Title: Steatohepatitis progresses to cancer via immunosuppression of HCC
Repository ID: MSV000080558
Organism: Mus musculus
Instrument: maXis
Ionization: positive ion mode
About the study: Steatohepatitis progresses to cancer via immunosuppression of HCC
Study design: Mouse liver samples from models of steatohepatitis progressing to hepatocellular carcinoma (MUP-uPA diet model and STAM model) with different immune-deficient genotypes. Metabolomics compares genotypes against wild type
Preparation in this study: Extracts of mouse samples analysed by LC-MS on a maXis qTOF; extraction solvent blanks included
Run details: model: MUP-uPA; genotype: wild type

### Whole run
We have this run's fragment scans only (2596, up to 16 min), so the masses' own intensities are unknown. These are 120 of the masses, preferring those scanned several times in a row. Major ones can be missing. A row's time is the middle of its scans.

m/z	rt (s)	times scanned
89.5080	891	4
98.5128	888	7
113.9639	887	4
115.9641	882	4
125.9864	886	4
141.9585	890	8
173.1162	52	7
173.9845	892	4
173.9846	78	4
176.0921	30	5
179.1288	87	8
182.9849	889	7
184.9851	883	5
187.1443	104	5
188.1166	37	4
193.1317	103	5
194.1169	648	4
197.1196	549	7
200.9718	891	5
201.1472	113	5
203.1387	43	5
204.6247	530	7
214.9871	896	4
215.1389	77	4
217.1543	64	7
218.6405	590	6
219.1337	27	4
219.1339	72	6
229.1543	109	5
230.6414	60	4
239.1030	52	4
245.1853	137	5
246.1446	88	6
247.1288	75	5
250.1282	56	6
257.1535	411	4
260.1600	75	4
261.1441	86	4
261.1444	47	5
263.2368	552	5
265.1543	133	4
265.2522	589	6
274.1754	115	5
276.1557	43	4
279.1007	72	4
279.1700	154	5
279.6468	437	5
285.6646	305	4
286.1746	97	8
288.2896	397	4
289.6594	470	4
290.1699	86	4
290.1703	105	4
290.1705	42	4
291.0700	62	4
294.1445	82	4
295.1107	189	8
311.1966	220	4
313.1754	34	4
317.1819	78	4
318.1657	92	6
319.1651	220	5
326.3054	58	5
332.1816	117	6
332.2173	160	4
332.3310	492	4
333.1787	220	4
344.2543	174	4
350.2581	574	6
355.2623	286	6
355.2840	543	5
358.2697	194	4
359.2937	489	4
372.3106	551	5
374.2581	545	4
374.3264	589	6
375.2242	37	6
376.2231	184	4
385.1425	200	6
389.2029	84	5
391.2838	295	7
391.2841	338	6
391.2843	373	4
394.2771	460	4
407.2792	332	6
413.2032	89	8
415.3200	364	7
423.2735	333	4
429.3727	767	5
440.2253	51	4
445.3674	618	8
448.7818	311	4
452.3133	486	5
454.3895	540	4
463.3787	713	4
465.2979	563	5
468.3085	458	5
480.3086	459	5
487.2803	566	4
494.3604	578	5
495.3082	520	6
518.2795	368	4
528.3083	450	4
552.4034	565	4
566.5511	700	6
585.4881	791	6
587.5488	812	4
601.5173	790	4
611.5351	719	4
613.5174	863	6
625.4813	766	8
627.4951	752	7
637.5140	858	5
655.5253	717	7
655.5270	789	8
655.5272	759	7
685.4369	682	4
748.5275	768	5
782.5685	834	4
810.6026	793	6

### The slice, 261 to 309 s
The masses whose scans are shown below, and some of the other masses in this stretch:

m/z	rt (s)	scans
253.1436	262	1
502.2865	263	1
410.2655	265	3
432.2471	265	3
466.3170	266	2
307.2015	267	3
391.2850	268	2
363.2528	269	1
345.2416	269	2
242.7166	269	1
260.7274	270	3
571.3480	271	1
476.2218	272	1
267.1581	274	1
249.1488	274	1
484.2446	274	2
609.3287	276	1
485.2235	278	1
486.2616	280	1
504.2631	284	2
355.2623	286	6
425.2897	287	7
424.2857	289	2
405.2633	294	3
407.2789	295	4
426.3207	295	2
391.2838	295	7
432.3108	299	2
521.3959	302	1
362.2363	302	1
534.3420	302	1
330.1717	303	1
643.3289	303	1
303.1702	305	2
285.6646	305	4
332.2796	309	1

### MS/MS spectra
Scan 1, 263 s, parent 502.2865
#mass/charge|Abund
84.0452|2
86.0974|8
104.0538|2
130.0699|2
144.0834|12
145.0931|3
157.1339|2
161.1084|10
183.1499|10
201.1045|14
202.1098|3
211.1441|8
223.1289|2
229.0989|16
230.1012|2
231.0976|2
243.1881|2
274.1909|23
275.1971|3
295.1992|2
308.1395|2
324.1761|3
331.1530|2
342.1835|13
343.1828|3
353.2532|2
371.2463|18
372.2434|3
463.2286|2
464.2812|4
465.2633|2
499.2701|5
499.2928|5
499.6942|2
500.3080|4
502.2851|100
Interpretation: Ion formula probably C26H40N5O3S+. This scan alone may not settle the call.
Peak assignments: 502.2851 precursor; 343.1828 C18H25N5S+•; 331.1530 C23H23S+; 324.1761 C24H22N+; 308.1395 C18H18N3O2+; 274.1909 C16H24N3O+; 229.0989 C8H15N5OS+•; 211.1441 C11H19N2O2+; 183.1499 C10H19N2O+; 161.1084 C10H13N2+; 157.1339 C8H17N2O+; 144.0834 C7H14NS+; 104.0538 C4H10NS+; 86.0974 C5H12N+; 84.0452 C4H6NO+
Possible structures for C26H39N5O3S [M+H]+ (probability): CCC(C)C(NC(=O)C1CCCN1C(=O)C(N)CCSC)C(=O)NCCc1c[nH]c2ccccc12 (in silico), p=8%; CSCCC(N)C(=O)N1CCCC1C(=O)NC(CC(C)C)C(=O)NCCc1c[nH]c2ccccc12 (in silico), p=4%; none of these, p=88%

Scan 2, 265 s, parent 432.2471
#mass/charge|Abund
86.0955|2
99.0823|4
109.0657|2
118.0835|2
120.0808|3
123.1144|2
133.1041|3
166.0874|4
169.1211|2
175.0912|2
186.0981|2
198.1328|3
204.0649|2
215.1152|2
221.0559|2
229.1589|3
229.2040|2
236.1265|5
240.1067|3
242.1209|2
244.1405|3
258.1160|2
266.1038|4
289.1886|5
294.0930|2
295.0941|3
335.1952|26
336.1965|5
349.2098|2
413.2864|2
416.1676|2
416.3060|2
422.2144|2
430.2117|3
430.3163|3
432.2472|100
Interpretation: C21H35N3NaO5+; most likely C21H35N3O5 as [M+Na]+. No structure assigned. This ion alone may not settle the call.
Peak assignments: 432.2472 precursor; 349.2098 C17H30N2NaO4+ (loss of C4H5NO); 335.1952 C16H28N2NaO4+ (loss of C5H7NO); 289.1886 C15H26N2NaO2+; 266.1038 C13H16NO5+; 236.1265 C11H19NNaO3+; 229.1589 C16H21O+; 221.0559 C10H9N2O4+; 215.1152 C11H16N2NaO+; 204.0649 C11H10NO3+; 166.0874 C9H12NO2+; 120.0808 C8H10N+; 109.0657 C7H9O+

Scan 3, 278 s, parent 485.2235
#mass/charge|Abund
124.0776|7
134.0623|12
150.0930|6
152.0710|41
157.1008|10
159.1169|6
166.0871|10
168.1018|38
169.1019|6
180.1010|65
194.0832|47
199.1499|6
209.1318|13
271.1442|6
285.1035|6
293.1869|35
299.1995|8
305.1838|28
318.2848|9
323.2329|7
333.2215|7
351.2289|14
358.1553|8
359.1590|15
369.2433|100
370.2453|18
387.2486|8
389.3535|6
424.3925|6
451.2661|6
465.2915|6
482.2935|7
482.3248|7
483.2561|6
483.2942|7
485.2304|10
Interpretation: Low-mass fragments fit 169.1019 C13H13+, 166.0871 C9H12NO2+, 159.1169 C12H15+, 157.1008 C12H13+, 152.0710 C8H10NO2+. No formula scored well. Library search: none.

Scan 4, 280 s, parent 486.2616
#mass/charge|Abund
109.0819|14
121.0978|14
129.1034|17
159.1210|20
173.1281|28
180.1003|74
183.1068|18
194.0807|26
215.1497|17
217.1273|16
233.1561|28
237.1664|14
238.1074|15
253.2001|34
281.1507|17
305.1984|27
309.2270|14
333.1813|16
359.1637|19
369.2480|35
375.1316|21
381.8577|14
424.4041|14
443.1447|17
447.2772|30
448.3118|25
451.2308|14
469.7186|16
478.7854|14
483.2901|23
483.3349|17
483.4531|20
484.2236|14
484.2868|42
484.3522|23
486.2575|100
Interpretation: Low-mass fragments fit 121.0978 C4H13N2O2+. No formula scored well. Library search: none.

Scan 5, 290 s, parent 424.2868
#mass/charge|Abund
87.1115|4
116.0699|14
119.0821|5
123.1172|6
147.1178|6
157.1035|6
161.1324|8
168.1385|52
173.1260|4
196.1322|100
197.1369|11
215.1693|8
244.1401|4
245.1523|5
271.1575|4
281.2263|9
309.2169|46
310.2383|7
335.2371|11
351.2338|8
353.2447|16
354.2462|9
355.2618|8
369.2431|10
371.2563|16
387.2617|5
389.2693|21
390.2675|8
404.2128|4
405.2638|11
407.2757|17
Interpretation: Low-mass fragments fit 168.1385 C10H18NO+, 161.1324 C12H17+, 123.1172 C9H15+, 119.0821 C4H11N2O2+. No formula scored well. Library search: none.

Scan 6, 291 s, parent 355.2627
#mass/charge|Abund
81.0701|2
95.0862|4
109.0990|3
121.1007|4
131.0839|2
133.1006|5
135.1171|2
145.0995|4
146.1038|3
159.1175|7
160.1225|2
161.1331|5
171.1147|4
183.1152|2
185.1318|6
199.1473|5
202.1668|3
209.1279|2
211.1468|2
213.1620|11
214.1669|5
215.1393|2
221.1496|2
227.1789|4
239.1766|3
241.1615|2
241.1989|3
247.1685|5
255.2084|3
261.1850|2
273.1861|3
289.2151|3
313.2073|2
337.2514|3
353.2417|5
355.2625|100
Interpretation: Composition C24H35O2+; not identified further. May be an in-source fragment.

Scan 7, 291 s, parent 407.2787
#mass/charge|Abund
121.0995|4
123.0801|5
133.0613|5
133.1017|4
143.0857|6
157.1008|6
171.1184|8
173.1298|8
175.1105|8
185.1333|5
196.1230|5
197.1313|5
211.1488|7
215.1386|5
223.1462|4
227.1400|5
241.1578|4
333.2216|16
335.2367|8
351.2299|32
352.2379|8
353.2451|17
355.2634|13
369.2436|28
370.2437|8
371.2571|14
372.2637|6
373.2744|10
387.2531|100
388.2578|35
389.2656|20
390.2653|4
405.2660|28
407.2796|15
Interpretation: C24H39O5+; most likely C24H38O5 as [M+H]+. No structure assigned.

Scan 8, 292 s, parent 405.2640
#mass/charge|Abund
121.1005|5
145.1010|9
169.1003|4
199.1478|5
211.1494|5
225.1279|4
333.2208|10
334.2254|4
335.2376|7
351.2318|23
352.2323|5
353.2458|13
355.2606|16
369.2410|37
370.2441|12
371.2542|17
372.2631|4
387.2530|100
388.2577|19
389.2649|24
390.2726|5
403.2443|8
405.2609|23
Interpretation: Ion formula probably C24H37O5+. This scan alone may not settle the call.

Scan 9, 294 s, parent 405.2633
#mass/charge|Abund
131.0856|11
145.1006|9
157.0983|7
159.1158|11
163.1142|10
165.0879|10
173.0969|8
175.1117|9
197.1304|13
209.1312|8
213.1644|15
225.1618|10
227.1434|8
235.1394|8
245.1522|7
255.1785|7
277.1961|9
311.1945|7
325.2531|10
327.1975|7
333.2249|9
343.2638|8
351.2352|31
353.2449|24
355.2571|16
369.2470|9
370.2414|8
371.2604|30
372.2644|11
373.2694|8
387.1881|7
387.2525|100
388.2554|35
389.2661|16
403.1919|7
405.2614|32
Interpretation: Composition C24H37O5+; not identified further. This scan alone may not settle the call.

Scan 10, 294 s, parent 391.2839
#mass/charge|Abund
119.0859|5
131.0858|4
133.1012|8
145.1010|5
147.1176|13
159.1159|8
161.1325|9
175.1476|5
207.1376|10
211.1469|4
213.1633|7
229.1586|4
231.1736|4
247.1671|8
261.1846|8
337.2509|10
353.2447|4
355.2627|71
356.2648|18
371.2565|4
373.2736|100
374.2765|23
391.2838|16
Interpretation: Composition C24H39O4+; not identified further.
Peak assignments: 391.2838 precursor; 373.2736 C24H37O3+ (loss of H2O); 355.2627 C24H35O2+ (loss of 2 H2O); 261.1846 C17H25O2+; 229.1586 C16H21O+; 213.1633 C16H21+; 207.1376 C13H19O2+; 175.1476 C13H19+; 161.1325 C12H17+; 147.1176 C11H15+; 145.1010 C11H13+; 133.1012 C10H13+; 131.0858 C10H11+; 119.0859 C9H11+

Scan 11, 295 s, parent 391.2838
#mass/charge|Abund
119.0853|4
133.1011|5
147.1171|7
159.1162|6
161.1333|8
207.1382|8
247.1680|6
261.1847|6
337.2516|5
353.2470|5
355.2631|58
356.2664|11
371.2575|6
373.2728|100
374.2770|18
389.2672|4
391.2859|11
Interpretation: Composition C24H39O4+; not identified further.
Peak assignments: 391.2859 precursor; 373.2728 C24H37O3+ (loss of H2O); 355.2631 C24H35O2+ (loss of 2 H2O); 261.1847 C17H25O2+; 207.1382 C13H19O2+; 161.1333 C12H17+; 159.1162 C12H15+; 147.1171 C11H15+; 133.1011 C10H13+; 119.0853 C9H11+

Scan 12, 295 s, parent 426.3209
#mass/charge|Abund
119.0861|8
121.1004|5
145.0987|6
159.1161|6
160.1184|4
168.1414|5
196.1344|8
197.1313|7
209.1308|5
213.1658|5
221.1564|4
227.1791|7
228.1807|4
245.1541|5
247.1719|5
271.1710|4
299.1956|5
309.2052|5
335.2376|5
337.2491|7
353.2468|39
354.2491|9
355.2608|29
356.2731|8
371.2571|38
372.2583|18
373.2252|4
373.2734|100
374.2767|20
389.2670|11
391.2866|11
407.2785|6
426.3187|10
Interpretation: Composition C24H44NO5+; not identified further. This scan alone may not settle the call.

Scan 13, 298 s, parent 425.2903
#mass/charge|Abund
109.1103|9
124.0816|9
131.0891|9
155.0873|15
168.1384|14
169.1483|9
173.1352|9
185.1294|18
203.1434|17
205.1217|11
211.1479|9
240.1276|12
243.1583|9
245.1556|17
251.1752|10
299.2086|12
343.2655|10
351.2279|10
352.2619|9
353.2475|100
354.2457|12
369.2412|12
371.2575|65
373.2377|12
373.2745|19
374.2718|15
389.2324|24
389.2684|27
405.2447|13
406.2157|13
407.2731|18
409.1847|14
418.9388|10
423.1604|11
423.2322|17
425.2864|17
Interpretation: C24H41O6+; most likely C24H40O6 as [M+H]+. No structure assigned.

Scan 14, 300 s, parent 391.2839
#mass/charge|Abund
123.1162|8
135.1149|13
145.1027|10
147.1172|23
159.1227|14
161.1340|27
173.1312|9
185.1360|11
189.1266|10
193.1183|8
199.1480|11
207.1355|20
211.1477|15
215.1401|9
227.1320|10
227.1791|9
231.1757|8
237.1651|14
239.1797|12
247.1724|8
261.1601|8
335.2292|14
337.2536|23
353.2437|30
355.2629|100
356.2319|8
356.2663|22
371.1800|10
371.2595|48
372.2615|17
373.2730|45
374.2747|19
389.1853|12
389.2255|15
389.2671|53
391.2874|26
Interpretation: Composition C24H39O4+; not identified further. This scan alone may not settle the call.

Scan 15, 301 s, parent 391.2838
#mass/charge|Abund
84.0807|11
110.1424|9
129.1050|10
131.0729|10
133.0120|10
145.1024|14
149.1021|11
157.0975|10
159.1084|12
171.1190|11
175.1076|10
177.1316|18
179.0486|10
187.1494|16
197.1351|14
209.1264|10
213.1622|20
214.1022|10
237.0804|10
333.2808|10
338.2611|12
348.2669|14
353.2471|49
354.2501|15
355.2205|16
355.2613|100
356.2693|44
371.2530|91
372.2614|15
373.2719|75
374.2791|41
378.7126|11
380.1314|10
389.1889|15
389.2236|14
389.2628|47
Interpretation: Low-mass fragments fit 157.0975 C7H13N2O2+, 84.0807 C5H10N+. No formula scored well. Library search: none.

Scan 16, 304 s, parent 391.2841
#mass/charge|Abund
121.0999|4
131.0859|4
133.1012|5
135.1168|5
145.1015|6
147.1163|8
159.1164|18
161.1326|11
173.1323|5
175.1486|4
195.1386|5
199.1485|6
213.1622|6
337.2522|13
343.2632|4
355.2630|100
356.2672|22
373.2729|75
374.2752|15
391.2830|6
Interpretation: [M+H-H2O]+ of C24H40O5; probably cholic acid, CC(CCC(=O)O)C1CCC2C3C(O)CC4CC(O)CCC4(C)C3CC(O)C12C or a near isomer.
Peak assignments: 391.2830 precursor; 373.2729 C24H37O3+ (loss of H2O); 355.2630 C24H35O2+ (loss of 2 H2O); 343.2632 C23H35O2+ (loss of CH4O2); 337.2522 C24H33O+ (loss of 3 H2O); 199.1485 C15H19+; 195.1386 C12H19O2+; 175.1486 C13H19+; 173.1323 C13H17+; 161.1326 C12H17+; 159.1164 C12H15+; 147.1163 C11H15+; 145.1015 C11H13+; 135.1168 C10H15+; 133.1012 C10H13+; 131.0859 C10H11+
Possible structures (probability): cholic acid, CC(CCC(=O)O)C1CCC2C3C(O)CC4CC(O)CCC4(C)C3CC(O)C12C as [M+H-H2O]+, p=36%; CC(CCC(=O)O)C1CCC2C3CCC4CC(O)CCC4(C)C34OC4CC12C as [M+H]+, p=4%; 3beta-Hydroxy-11-oxo-5beta-cholan-24-oic Acid, CC(CCC(=O)O)C1CCC2C3CCC4CC(O)CCC4(C)C3C(=O)CC12C as [M+H]+, p=4%; CC(CCC(=O)O)C1CCC2C3C(O)CC4CC(O)CCC4(C)C3C(O)CC12C as [M+H-H2O]+, p=4%; 3alpha,12alpha,15alpha-Trihydroxy-5beta-cholan-24-oic Acid, CC(CCC(=O)O)C1CC(O)C2C3CCC4CC(O)CCC4(C)C3CC(O)C12C as [M+H-H2O]+, p=4%; none of these, p=48%

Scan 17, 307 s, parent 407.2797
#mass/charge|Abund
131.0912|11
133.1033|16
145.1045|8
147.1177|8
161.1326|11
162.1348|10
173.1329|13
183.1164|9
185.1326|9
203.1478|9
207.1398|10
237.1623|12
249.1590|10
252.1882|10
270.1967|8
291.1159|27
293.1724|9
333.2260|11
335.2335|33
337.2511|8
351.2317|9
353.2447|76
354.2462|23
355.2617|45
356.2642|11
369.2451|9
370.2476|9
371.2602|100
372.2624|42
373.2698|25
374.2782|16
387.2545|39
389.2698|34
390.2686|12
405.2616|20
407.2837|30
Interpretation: C24H39O5+; most likely C24H38O5 as [M+H]+. No structure assigned.

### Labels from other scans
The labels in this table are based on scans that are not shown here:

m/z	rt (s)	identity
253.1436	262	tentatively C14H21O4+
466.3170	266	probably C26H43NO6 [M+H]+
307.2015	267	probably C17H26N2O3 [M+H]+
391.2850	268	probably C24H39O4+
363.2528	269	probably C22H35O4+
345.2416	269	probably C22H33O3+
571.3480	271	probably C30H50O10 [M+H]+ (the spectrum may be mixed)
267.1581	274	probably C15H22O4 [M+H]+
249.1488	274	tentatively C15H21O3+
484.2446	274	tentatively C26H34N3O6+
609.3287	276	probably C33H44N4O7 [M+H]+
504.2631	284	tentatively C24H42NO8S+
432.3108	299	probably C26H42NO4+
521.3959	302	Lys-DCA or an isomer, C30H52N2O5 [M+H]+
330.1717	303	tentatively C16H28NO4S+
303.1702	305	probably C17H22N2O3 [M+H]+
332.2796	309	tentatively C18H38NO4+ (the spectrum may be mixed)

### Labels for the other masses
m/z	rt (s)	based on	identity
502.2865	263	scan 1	tentatively C26H40N5O3S+
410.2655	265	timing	probably [M+H]+ of the molecule that gives 432.2471 (C21H35N3O5)
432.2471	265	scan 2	probably C21H35N3O5 [M+Na]+
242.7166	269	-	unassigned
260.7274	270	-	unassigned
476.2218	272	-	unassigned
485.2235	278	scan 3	unassigned
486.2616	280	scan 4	unassigned
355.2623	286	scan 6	probably C24H35O2+
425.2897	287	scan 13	probably C24H40O6 [M+H]+
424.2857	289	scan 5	unassigned
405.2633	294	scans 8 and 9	tentatively C24H37O5+
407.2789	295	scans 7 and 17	probably C24H38O5 [M+H]+
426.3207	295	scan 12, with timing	probably [M+NH4]+ of the molecule that gives 391.2838 (likely cholic acid or an isomer)
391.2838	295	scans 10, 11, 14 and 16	likely cholic acid or an isomer, C24H40O5 [M+H-H2O]+
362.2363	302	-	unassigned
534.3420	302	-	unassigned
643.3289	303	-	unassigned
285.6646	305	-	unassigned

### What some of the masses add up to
- At 265 s, 2 masses probably come from one molecule, C21H35N3O5: 432.2471 [M+Na]+ and 410.2655 [M+H]+.
- At 295 s, 2 masses probably come from one molecule, likely cholic acid or an isomer (C24H40O5): 391.2838 [M+H-H2O]+ and 426.3207 [M+NH4]+.